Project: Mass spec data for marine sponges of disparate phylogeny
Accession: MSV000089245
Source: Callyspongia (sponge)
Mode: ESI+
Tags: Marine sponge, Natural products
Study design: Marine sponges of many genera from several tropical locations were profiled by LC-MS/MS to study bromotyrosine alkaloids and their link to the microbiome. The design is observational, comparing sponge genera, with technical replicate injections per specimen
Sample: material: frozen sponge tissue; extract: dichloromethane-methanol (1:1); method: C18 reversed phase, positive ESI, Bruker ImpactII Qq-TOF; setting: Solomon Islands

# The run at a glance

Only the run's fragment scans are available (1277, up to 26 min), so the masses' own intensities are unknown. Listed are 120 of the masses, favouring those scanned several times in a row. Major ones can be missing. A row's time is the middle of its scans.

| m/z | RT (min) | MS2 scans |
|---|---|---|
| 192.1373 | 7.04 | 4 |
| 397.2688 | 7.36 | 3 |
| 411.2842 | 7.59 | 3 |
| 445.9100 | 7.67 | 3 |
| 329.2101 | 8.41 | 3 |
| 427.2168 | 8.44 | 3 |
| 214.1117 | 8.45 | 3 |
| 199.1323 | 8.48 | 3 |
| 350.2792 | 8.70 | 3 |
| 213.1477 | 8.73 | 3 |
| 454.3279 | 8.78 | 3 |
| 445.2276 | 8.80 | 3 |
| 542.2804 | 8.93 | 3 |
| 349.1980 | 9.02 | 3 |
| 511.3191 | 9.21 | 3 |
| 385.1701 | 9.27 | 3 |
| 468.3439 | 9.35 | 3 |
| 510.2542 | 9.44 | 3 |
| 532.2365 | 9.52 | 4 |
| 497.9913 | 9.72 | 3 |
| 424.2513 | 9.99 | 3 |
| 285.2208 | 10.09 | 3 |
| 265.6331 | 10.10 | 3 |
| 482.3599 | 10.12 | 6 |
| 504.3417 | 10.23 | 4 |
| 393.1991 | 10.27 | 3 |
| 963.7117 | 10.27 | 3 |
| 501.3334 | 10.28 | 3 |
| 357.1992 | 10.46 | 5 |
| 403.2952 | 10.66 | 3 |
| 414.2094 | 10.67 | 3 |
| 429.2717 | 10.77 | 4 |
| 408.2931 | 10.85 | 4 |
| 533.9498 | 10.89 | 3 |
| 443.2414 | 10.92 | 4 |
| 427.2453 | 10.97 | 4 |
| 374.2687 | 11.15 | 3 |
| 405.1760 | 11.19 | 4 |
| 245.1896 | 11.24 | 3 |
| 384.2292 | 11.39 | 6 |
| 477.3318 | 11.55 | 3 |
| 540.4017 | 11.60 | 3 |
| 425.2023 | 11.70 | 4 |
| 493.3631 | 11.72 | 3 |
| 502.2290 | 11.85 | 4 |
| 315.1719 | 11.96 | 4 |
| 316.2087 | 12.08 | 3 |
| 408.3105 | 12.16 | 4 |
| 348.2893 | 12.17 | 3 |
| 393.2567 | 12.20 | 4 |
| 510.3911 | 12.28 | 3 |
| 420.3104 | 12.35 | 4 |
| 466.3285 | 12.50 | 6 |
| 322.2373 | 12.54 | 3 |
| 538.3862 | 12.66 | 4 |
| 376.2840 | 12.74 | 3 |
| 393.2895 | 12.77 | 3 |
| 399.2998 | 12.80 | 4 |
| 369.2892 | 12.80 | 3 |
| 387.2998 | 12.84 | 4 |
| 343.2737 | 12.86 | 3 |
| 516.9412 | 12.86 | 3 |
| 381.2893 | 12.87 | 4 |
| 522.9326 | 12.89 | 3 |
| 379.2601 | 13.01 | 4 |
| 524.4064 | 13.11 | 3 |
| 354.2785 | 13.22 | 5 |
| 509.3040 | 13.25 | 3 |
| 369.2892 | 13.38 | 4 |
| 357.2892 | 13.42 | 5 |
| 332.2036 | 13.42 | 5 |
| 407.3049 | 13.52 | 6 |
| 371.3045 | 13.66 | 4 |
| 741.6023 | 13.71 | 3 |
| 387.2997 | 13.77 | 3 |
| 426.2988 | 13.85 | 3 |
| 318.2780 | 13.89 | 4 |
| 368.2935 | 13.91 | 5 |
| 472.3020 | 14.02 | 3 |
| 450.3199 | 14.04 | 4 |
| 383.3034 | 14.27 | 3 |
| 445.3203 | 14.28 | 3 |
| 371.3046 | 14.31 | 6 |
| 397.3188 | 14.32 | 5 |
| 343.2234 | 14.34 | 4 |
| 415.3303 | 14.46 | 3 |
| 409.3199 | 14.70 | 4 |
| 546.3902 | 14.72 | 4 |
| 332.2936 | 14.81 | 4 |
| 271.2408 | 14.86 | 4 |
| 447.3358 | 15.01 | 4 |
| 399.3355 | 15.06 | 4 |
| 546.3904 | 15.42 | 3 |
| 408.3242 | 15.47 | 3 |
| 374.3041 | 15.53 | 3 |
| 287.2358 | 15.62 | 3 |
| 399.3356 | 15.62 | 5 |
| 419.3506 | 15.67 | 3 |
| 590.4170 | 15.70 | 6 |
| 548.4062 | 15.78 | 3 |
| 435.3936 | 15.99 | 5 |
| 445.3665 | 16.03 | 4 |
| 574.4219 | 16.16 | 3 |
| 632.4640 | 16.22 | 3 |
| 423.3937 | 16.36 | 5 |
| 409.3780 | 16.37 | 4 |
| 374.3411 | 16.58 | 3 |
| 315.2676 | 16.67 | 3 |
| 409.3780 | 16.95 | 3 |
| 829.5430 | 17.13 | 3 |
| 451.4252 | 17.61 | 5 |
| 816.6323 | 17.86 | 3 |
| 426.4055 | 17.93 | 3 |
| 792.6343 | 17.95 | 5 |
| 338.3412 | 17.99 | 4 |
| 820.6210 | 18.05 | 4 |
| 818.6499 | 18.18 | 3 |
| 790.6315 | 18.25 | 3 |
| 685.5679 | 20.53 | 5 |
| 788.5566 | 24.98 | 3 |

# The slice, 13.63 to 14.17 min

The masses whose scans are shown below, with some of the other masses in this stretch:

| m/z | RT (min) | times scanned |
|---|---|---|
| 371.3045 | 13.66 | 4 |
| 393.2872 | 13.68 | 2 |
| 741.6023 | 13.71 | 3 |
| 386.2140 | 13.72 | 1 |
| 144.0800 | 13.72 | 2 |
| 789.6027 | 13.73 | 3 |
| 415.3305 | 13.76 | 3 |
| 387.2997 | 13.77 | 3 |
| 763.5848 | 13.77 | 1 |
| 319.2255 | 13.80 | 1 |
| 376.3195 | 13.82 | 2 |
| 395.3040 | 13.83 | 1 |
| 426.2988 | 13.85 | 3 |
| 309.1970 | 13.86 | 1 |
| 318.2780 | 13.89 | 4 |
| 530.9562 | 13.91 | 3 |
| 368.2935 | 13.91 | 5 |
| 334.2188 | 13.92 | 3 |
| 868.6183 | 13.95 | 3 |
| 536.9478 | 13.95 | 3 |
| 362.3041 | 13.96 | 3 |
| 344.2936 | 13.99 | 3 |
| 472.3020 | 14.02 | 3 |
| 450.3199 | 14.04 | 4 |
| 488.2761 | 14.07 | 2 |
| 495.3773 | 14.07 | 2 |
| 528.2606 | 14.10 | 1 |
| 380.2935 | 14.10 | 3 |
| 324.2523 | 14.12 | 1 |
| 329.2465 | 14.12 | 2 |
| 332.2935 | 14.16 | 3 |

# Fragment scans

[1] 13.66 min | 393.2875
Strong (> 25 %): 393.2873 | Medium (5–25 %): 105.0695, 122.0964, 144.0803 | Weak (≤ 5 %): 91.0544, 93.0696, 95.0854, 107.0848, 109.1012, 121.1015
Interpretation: Likely tryptamine-C14:0, CCCCCCCCCCCCCC(=O)NCCc1c[nH]c2ccccc12 or a close isomer (C24H38N2O, [M+Na]+). This ion alone may not settle the call. (p = 0.81).
Peak formulas, by exact mass: 91.0544: C7H7+; 93.0696: C7H9+; 95.0854: C7H11+; 105.0695: C8H9+; 107.0848: C8H11+; 109.1012: C8H13+; 121.1015: C9H13+; 122.0964: C8H12N+; 144.0803: C10H10N+; 393.2873: C24H38N2NaO+ precursor

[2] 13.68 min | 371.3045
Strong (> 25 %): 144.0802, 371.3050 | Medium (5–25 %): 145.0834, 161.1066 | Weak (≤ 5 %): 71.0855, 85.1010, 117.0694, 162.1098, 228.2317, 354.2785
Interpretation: Comes out with scan 1, and together they fit one molecule, C24H38N2O, as [M+Na]+ there and [M+H]+ here. C24H38N2O, seen as [M+H]+. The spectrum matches tryptamine-C14:0, CCCCCCCCCCCCCC(=O)NCCc1c[nH]c2ccccc12 (MSI level 2). Chain isomers are possible.
Peak formulas, by exact mass: 117.0694: C9H9+; 144.0802: C10H10N+; 161.1066: C10H13N2+; 228.2317: C14H30NO+; 354.2785: C24H36NO+ loss of NH3; 371.3050: C24H39N2O+ precursor

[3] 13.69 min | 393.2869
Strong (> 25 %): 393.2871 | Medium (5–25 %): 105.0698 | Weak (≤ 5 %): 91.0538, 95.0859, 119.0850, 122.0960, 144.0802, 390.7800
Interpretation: Likely tryptamine-C14:0, CCCCCCCCCCCCCC(=O)NCCc1c[nH]c2ccccc12 or a close isomer (C24H38N2O, [M+Na]+). This ion alone may not settle the call. (p = 0.81).
Peak formulas, by exact mass: 91.0538: C7H7+; 95.0859: C7H11+; 105.0698: C8H9+; 119.0850: C9H11+; 122.0960: C8H12N+; 144.0802: C10H10N+; 393.2871: C24H38N2NaO+ precursor

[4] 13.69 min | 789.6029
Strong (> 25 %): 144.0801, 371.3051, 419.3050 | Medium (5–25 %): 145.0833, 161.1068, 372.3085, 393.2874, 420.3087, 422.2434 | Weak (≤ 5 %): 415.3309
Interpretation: Small ions: 161.1068 C10H13N2+, 144.0801 C10H10N+.

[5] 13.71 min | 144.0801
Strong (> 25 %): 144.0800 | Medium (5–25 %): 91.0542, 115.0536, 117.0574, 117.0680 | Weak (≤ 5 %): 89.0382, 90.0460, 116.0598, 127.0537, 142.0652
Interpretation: Ion formula C10H10N+; adduct and structure open. (p = 1.00).
Peak formulas, by exact mass: 89.0382: C7H5+ loss of C3H5N; 91.0542: C7H7+ loss of C3H3N; 115.0536: C9H7+ loss of CH3N; 117.0574: C8H7N+•; 127.0537: C10H7+ loss of NH3; 144.0800: C10H10N+ precursor

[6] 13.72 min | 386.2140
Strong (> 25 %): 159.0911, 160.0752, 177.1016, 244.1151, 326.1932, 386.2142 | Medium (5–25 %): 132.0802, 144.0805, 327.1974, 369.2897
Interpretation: Losses from the precursor: C2H4O2 to 326.1932. Small ions: 159.0911 C10H11N2+, 144.0805 C10H10N+, 132.0802 C9H10N+.

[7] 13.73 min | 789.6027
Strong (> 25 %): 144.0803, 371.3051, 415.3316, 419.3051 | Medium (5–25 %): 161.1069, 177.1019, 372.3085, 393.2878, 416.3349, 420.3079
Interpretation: Small ions: 161.1069 C10H13N2+, 144.0803 C10H10N+.

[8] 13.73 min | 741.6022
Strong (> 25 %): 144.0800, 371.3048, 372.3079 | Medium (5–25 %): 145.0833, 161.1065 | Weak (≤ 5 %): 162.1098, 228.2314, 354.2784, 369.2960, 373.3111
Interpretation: Elutes with scan 1, and together they fit one molecule, C24H38N2O, as [M+Na]+ there and [2M+H]+ here. So this ion is probably C48H77N4O2+.
Peak formulas, by exact mass: 144.0800: C10H10N+; 161.1065: C10H13N2+; 371.3048: C24H39N2O+

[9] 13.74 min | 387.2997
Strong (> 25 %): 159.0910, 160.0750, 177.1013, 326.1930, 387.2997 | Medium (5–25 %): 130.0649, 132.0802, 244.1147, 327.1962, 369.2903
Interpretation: C24H39N2O2+; most likely C24H38N2O2 as [M+H]+. No structure assigned. (p = 0.89). Likely class: Indoles and derivatives.
Candidates for C24H38N2O2 [M+H]+, with the chance of each: N-[2-(5-hydroxy-1H-indol-3-yl)ethyl]tetradecanamide, CCCCCCCCCCCCCC(=O)NCCc1c[nH]c2ccc(O)cc12 (in silico): 0.11; something else: 0.89
Peak formulas, by exact mass: 130.0649: C9H8N+; 132.0802: C9H10N+; 159.0910: C10H11N2+; 160.0750: C10H10NO+; 177.1013: C10H13N2O+; 369.2903: C24H37N2O+ loss of H2O; 387.2997: C24H39N2O2+ precursor

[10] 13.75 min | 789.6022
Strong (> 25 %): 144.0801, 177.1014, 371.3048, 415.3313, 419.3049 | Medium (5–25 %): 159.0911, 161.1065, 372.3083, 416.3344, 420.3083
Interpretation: C52H77N4O2+; most likely C26H38N2O as [2M+H]+. No structure assigned. This ion alone may not settle the call. (p = 0.72).
Peak formulas, by exact mass: 144.0801: C10H10N+; 159.0911: C10H11N2+; 161.1065: C10H13N2+; 177.1014: C10H13N2O+; 371.3048: C24H39N2O+; 415.3313: C26H43N2O2+; 419.3049: C28H39N2O+

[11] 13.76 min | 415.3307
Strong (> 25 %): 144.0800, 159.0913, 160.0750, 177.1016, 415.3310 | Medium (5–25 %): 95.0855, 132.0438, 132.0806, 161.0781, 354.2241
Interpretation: Ion formula C26H43N2O2+; adduct and structure open. (p = 1.00).
Peak formulas, by exact mass: 95.0855: C7H11+; 132.0438: C8H6NO+; 132.0806: C9H10N+; 144.0800: C10H10N+; 159.0913: C10H11N2+; 160.0750: C10H10NO+; 177.1016: C10H13N2O+; 415.3310: C26H43N2O2+ precursor

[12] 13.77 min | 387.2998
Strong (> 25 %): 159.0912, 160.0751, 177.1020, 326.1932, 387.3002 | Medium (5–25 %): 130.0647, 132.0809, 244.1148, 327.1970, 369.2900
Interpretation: C24H39N2O2+; most likely C24H38N2O2 as [M+H]+. No structure assigned. (p = 0.89).
Candidates for C24H38N2O2 [M+H]+, with the chance of each: N-[2-(5-hydroxy-1H-indol-3-yl)ethyl]tetradecanamide, CCCCCCCCCCCCCC(=O)NCCc1c[nH]c2ccc(O)cc12 (in silico): 0.11; something else: 0.89
Peak formulas, by exact mass: 130.0647: C9H8N+; 132.0809: C9H10N+; 159.0912: C10H11N2+; 160.0751: C10H10NO+; 177.1020: C10H13N2O+; 369.2900: C24H37N2O+ loss of H2O; 387.3002: C24H39N2O2+ precursor

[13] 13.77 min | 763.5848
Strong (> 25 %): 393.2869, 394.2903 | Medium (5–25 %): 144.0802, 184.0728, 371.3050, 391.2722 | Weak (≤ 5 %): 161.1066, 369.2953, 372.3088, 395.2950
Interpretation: Ion formula C48H76N4NaO2+; adduct and structure open. This ion alone may not settle the call. (p = 0.94).
Peak formulas, by exact mass: 144.0802: C10H10N+; 371.3050: C24H39N2O+

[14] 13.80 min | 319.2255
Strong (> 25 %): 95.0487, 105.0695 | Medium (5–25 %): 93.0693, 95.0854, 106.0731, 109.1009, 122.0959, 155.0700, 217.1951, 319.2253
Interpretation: Ion formula C20H31O3+; adduct and structure open. (p = 0.99).
Peak formulas, by exact mass: 93.0693: C7H9+; 95.0487: C6H7O+; 95.0854: C7H11+; 105.0695: C8H9+; 109.1009: C8H13+; 155.0700: C8H11O3+; 217.1951: C16H25+; 319.2253: C20H31O3+ precursor

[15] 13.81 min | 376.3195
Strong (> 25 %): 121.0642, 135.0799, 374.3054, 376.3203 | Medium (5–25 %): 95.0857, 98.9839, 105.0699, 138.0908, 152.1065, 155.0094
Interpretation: Tentatively N-[2-(4-hydroxyphenyl)ethyl]hexadecanamide, CCCCCCCCCCCCCCCC(=O)NCCc1ccc(O)cc1 or a related isomer (C24H41NO2, [M+H]+). (p = 0.68).
Candidates for C24H41NO2 [M+H]+, with the chance of each: N-[2-(4-hydroxyphenyl)ethyl]hexadecanamide, CCCCCCCCCCCCCCCC(=O)NCCc1ccc(O)cc1: 0.18; something else: 0.82
Peak formulas, by exact mass: 95.0857: C7H11+; 105.0699: C8H9+; 121.0642: C8H9O+; 135.0799: C9H11O+; 138.0908: C8H12NO+; 152.1065: C9H14NO+; 376.3203: C24H42NO2+ precursor

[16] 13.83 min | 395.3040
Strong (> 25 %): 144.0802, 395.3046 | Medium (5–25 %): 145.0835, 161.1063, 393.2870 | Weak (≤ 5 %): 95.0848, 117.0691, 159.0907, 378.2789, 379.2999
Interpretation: C26H39N2O+; most likely C26H38N2O as [M+H]+. No structure assigned. (p = 0.85). Likely class: Indoles and derivatives.
Peak formulas, by exact mass: 144.0802: C10H10N+; 161.1063: C10H13N2+; 395.3046: C26H39N2O+ precursor

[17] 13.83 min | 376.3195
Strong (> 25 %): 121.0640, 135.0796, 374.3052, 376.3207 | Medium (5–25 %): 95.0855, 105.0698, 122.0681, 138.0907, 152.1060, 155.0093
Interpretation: Tentatively N-[2-(4-hydroxyphenyl)ethyl]hexadecanamide, CCCCCCCCCCCCCCCC(=O)NCCc1ccc(O)cc1 or a related isomer (C24H41NO2, [M+H]+). (p = 0.68).
Candidates for C24H41NO2 [M+H]+, with the chance of each: N-[2-(4-hydroxyphenyl)ethyl]hexadecanamide, CCCCCCCCCCCCCCCC(=O)NCCc1ccc(O)cc1: 0.18; something else: 0.82
Peak formulas, by exact mass: 95.0855: C7H11+; 105.0698: C8H9+; 121.0640: C8H9O+; 135.0796: C9H11O+; 138.0907: C8H12NO+; 152.1060: C9H14NO+; 376.3207: C24H42NO2+ precursor

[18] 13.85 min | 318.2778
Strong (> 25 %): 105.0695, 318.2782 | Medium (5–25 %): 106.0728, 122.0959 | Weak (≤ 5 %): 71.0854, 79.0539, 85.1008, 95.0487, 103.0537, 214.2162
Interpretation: Ion formula C21H36NO+; adduct and structure open. (p = 1.00). Likely class: Fatty Acyls.
Peak formulas, by exact mass: 79.0539: C6H7+; 103.0537: C8H7+; 105.0695: C8H9+; 122.0959: C8H12N+; 318.2782: C21H36NO+ precursor

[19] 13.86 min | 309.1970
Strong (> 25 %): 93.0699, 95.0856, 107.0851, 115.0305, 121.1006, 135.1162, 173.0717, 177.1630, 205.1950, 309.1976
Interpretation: Precursor ion composition C19H30ClO+; no structure assigned.
Peak formulas, by exact mass: 93.0699: C7H9+; 95.0856: C7H11+; 107.0851: C8H11+; 115.0305: C6H8Cl+; 121.1006: C9H13+; 135.1162: C10H15+; 173.0717: C9H14ClO+; 177.1630: C13H21+; 205.1950: C15H25+; 309.1976: C19H30ClO+ precursor

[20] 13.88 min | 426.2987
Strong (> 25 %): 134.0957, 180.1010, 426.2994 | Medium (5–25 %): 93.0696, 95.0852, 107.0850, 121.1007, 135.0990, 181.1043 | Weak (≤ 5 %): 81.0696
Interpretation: Ion formula C27H40NO3+; adduct and structure open. (p = 0.99).
Peak formulas, by exact mass: 81.0696: C6H9+; 93.0696: C7H9+; 95.0852: C7H11+; 107.0850: C8H11+; 121.1007: C9H13+; 134.0957: C9H12N+; 180.1010: C10H14NO2+; 426.2994: C27H40NO3+ precursor

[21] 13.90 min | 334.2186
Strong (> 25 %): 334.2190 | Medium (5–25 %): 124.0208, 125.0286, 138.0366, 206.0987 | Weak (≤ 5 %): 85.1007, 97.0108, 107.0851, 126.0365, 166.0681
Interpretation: Best ion formula, uncertain: C20H32NOS+. (p = 0.68).
Peak formulas, by exact mass: 85.1007: C6H13+; 97.0108: C5H5S+; 107.0851: C8H11+; 124.0208: C6H6NS+; 125.0286: C6H7NS+•; 126.0365: C6H8NS+; 138.0366: C7H8NS+; 166.0681: C9H12NS+; 206.0987: C12H16NS+; 334.2190: C20H32NOS+ precursor

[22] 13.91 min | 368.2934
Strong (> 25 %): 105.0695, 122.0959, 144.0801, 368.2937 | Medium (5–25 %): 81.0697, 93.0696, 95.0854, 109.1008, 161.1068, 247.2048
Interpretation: Ion formula C25H38NO+; adduct and structure open. (p = 0.98).
Peak formulas, by exact mass: 81.0697: C6H9+; 93.0696: C7H9+; 95.0854: C7H11+; 105.0695: C8H9+; 109.1008: C8H13+; 122.0959: C8H12N+; 144.0801: C10H10N+; 247.2048: C17H27O+; 368.2937: C25H38NO+ precursor

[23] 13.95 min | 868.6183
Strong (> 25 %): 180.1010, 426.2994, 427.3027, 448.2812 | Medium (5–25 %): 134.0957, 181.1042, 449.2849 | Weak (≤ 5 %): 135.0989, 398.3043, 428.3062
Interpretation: C54H82N3O6+; most likely C27H39NO3 as [2M+NH4]+. No structure assigned. This ion alone may not settle the call. (p = 0.74).
Peak formulas, by exact mass: 134.0957: C9H12N+; 180.1010: C10H14NO2+; 426.2994: C27H40NO3+

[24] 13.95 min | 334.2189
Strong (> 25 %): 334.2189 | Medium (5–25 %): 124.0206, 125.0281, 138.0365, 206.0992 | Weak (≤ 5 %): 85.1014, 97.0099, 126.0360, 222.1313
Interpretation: Best ion formula, uncertain: C20H32NOS+. (p = 0.68).
Peak formulas, by exact mass: 85.1014: C6H13+; 97.0099: C5H5S+; 124.0206: C6H6NS+; 125.0281: C6H7NS+•; 126.0360: C6H8NS+; 138.0365: C7H8NS+; 206.0992: C12H16NS+; 222.1313: C13H20NS+; 334.2189: C20H32NOS+ precursor

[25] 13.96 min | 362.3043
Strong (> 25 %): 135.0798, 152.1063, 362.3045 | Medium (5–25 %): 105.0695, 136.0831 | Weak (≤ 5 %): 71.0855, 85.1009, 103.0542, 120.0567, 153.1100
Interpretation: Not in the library, but it fragments like phenylethylamide 331 (CCCCCCCCCCCCCC(=O)NCCc1ccccc1) offset by +30.0106 = +CH2O. That gives C23H39NO2 ([M+H]+).
Peak formulas, by exact mass: 103.0542: C8H7+; 105.0695: C8H9+; 135.0798: C9H11O+; 152.1063: C9H14NO+; 362.3045: C23H40NO2+ precursor

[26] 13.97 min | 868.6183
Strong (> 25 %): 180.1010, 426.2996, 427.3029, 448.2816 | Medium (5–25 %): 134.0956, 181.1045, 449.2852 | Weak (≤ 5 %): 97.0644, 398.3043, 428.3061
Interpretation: C54H82N3O6+; most likely C27H39NO3 as [2M+NH4]+. No structure assigned. This ion alone may not settle the call. (p = 0.72).
Peak formulas, by exact mass: 134.0956: C9H12N+; 180.1010: C10H14NO2+; 426.2996: C27H40NO3+

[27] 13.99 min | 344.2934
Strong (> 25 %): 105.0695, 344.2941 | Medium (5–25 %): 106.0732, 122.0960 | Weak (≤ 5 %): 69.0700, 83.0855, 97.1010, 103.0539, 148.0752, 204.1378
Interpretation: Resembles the [M+H]+ spectrum of FA 18:1 amide of phenethylamine (m/z 386.3417); the precursor differs by -C3H6. Likely C23H37NO, observed as [M+H]+. Most simply C3H6 fewer (shorter chain), position undetermined. Treat the relationship as a lead only.
Peak formulas, by exact mass: 69.0700: C5H9+; 83.0855: C6H11+; 97.1010: C7H13+; 103.0539: C8H7+; 105.0695: C8H9+; 122.0960: C8H12N+; 148.0752: C9H10NO+; 204.1378: C13H18NO+; 344.2941: C23H38NO+ precursor

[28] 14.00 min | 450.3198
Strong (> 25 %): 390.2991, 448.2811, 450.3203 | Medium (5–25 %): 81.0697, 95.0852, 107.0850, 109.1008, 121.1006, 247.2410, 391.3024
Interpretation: Ion formula C26H44NO5+; adduct and structure open. (p = 0.99).
Peak formulas, by exact mass: 81.0697: C6H9+; 95.0852: C7H11+; 107.0850: C8H11+; 109.1008: C8H13+; 121.1006: C9H13+; 247.2410: C18H31+; 390.2991: C24H40NO3+ loss of C2H4O2; 450.3203: C26H44NO5+ precursor

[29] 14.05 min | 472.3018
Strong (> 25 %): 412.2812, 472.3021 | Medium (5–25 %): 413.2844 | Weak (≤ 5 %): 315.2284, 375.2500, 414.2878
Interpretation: C26H43NNaO5+; most likely C26H43NO5 as [M+Na]+. No structure assigned. (p = 0.98).
Peak formulas, by exact mass: 315.2284: C19H32NaO2+; 412.2812: C24H39NNaO3+ loss of C2H4O2; 472.3021: C26H43NNaO5+ precursor

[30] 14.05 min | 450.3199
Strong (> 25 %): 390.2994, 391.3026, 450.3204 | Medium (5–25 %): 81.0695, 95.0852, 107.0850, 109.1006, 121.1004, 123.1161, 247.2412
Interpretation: Appears at about the same time as scan 29, and the two masses fit one molecule, C26H43NO5, as [M+Na]+ there and [M+H]+ here. The ion is then C26H44NO5+.
Peak formulas, by exact mass: 81.0695: C6H9+; 95.0852: C7H11+; 107.0850: C8H11+; 109.1006: C8H13+; 121.1004: C9H13+; 123.1161: C9H15+; 247.2412: C18H31+; 390.2994: C24H40NO3+ loss of C2H4O2; 450.3204: C26H44NO5+ precursor

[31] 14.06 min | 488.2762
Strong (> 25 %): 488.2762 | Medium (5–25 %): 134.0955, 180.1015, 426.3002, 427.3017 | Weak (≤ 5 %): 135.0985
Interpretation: Appears at about the same time as scan 29, and together they fit one molecule, C26H43NO5, as [M+Na]+ there and [M+K]+ here. So this ion is probably C26H43KNO5+.
Peak formulas, by exact mass: 134.0955: C9H12N+; 180.1015: C10H14NO2+; 488.2762: C26H43KNO5+ precursor

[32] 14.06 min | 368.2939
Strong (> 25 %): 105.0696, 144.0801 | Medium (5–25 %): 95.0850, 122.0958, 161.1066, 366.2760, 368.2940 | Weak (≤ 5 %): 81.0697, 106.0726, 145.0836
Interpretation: Ion formula C25H38NO+; adduct and structure open. (p = 0.98).
Peak formulas, by exact mass: 81.0697: C6H9+; 95.0850: C7H11+; 105.0696: C8H9+; 122.0958: C8H12N+; 144.0801: C10H10N+; 368.2940: C25H38NO+ precursor

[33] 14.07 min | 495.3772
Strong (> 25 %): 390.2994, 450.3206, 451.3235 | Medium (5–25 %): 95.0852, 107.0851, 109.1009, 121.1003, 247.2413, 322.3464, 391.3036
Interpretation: Best ion formula, uncertain: C28H51N2O5+. (p = 0.51).
Peak formulas, by exact mass: 95.0852: C7H11+; 107.0851: C8H11+; 109.1009: C8H13+; 121.1003: C9H13+; 247.2413: C18H31+; 322.3464: C22H44N+; 390.2994: C24H40NO3+; 450.3206: C26H44NO5+ loss of C2H7N

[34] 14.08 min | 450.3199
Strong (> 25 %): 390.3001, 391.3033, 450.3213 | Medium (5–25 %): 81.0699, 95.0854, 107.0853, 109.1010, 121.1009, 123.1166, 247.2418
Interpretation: Appears at about the same time as scan 29, and together they fit one molecule, C26H43NO5, as [M+Na]+ there and [M+H]+ here. That would make the ion C26H44NO5+.
Peak formulas, by exact mass: 81.0699: C6H9+; 95.0854: C7H11+; 107.0853: C8H11+; 109.1010: C8H13+; 121.1009: C9H13+; 123.1166: C9H15+; 247.2418: C18H31+; 390.3001: C24H40NO3+ loss of C2H4O2; 450.3213: C26H44NO5+ precursor

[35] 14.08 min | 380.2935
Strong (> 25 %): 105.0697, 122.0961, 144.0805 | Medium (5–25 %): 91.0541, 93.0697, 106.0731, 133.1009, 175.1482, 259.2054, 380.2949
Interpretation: [M+H]+ of C26H37NO. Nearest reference: FA 18:4 amide of phenethylamine; the fit is partial. Double-bond position and branching are not determined.
Peak formulas, by exact mass: 91.0541: C7H7+; 93.0697: C7H9+; 105.0697: C8H9+; 122.0961: C8H12N+; 133.1009: C10H13+; 175.1482: C13H19+; 259.2054: C18H27O+; 380.2949: C26H38NO+ precursor

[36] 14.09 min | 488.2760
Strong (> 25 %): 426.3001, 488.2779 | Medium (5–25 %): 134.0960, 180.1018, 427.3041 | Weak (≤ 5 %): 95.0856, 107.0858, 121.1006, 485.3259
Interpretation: Elutes with scan 29, and together they fit one molecule, C26H43NO5, as [M+Na]+ there and [M+K]+ here. The ion is then C26H43KNO5+.
Peak formulas, by exact mass: 95.0856: C7H11+; 107.0858: C8H11+; 121.1006: C9H13+; 134.0960: C9H12N+; 180.1018: C10H14NO2+; 488.2779: C26H43KNO5+ precursor

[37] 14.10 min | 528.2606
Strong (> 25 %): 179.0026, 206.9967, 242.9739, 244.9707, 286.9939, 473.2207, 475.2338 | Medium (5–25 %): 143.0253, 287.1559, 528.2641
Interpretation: Not annotated.

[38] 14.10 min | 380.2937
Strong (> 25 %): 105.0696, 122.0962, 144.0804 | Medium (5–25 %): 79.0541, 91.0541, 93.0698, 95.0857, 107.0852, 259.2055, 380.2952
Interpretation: C26H37NO, [M+H]+: FA 18:4 amide of phenethylamine or an isomer (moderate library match).
Peak formulas, by exact mass: 79.0541: C6H7+; 91.0541: C7H7+; 93.0698: C7H9+; 95.0857: C7H11+; 105.0696: C8H9+; 107.0852: C8H11+; 122.0962: C8H12N+; 259.2055: C18H27O+; 380.2952: C26H38NO+ precursor

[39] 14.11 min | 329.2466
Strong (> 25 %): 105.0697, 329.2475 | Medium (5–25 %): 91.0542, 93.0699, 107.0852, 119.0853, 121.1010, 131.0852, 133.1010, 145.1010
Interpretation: Ion formula C22H33O2+; adduct and structure open. (p = 1.00).
Peak formulas, by exact mass: 91.0542: C7H7+; 93.0699: C7H9+; 105.0697: C8H9+; 107.0852: C8H11+; 119.0853: C9H11+; 121.1010: C9H13+; 131.0852: C10H11+; 133.1010: C10H13+; 145.1010: C11H13+; 329.2475: C22H33O2+ precursor

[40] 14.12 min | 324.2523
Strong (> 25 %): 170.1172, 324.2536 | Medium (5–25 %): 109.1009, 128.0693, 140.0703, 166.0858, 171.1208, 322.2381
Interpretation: Ion formula C19H34NO3+; adduct and structure open. (p = 0.96).
Peak formulas, by exact mass: 109.1009: C8H13+; 128.0693: C6H10NO2+; 140.0703: C7H10NO2+; 166.0858: C9H12NO2+; 170.1172: C9H16NO2+; 324.2536: C19H34NO3+ precursor

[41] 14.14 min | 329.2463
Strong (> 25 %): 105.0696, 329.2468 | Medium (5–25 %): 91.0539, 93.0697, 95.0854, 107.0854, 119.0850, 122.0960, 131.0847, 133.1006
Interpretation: Ion formula C22H33O2+; adduct and structure open. (p = 1.00).
Peak formulas, by exact mass: 91.0539: C7H7+; 93.0697: C7H9+; 95.0854: C7H11+; 105.0696: C8H9+; 107.0854: C8H11+; 119.0850: C9H11+; 131.0847: C10H11+; 133.1006: C10H13+; 329.2468: C22H33O2+ precursor

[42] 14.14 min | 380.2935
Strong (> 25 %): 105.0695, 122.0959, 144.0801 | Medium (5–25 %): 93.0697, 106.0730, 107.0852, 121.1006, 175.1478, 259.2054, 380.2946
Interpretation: Level 3: C26H37NO | [M+H]+ | FA 18:4 amide of phenethylamine or isomer. Double-bond position and branching are not determined.
Peak formulas, by exact mass: 93.0697: C7H9+; 105.0695: C8H9+; 107.0852: C8H11+; 121.1006: C9H13+; 122.0959: C8H12N+; 175.1478: C13H19+; 259.2054: C18H27O+; 380.2946: C26H38NO+ precursor

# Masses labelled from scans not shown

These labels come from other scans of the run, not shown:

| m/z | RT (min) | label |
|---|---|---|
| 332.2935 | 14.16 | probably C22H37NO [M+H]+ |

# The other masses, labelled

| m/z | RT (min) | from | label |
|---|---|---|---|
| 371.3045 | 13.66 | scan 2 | putatively tryptamine-C14:0 or an isomer, C24H38N2O [M+H]+ |
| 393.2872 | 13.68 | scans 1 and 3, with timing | probably [M+Na]+ of the molecule that gives 371.3045 (putatively tryptamine-C14:0 or an isomer) |
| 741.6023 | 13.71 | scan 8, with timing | probably [2M+H]+ of the molecule that gives 371.3045 (putatively tryptamine-C14:0 or an isomer) |
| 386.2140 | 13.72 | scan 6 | unassigned |
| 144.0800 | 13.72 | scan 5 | C10H10N+ |
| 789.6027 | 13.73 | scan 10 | probably C26H38N2O [2M+H]+ |
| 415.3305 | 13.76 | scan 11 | C26H43N2O2+ |
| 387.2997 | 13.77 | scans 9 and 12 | probably C24H38N2O2 [M+H]+ |
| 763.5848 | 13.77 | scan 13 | probably C48H76N4NaO2+ |
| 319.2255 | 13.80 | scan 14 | C20H31O3+ |
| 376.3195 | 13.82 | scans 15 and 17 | tentatively N-[2-(4-hydroxyphenyl)ethyl]hexadecanamide or an isomer, C24H41NO2 [M+H]+ |
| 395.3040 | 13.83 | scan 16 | probably C26H38N2O [M+H]+ |
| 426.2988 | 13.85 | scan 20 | C27H40NO3+ |
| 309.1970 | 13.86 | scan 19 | C19H30ClO+ |
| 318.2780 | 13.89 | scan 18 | C21H36NO+ |
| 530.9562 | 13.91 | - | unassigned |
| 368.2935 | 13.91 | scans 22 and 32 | C25H38NO+ |
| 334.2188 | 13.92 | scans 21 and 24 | tentatively C20H32NOS+ |
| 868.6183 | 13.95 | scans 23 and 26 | probably C27H39NO3 [2M+NH4]+ |
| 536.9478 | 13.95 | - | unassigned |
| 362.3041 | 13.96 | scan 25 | probably C23H39NO2 [M+H]+ |
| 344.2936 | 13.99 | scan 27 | probably C23H37NO [M+H]+ |
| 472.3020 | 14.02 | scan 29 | probably C26H43NO5 [M+Na]+ |
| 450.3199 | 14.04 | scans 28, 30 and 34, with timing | probably [M+H]+ of the molecule that gives 472.3020 (C26H43NO5) |
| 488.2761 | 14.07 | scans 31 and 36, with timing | probably [M+K]+ of the molecule that gives 472.3020 (C26H43NO5) |
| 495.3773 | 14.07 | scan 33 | tentatively C28H51N2O5+ |
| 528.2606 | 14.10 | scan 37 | unassigned |
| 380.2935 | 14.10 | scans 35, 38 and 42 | tentatively FA 18:4 amide of phenethylamine or an isomer, C26H37NO [M+H]+ |
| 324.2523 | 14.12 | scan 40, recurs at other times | C19H34NO3+ (perhaps background, or a peak's tail) |
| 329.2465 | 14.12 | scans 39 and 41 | C22H33O2+ |

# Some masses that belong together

- At 13.66 min, 3 masses probably come from one molecule, putatively tryptamine-C14:0 or an isomer (C24H38N2O): 371.3045 [M+H]+, 393.2872 [M+Na]+ and 741.6023 [2M+H]+.
- At 14.02 min, 3 masses probably come from one molecule, C26H43NO5: 472.3020 [M+Na]+, 450.3199 [M+H]+ and 488.2761 [M+K]+.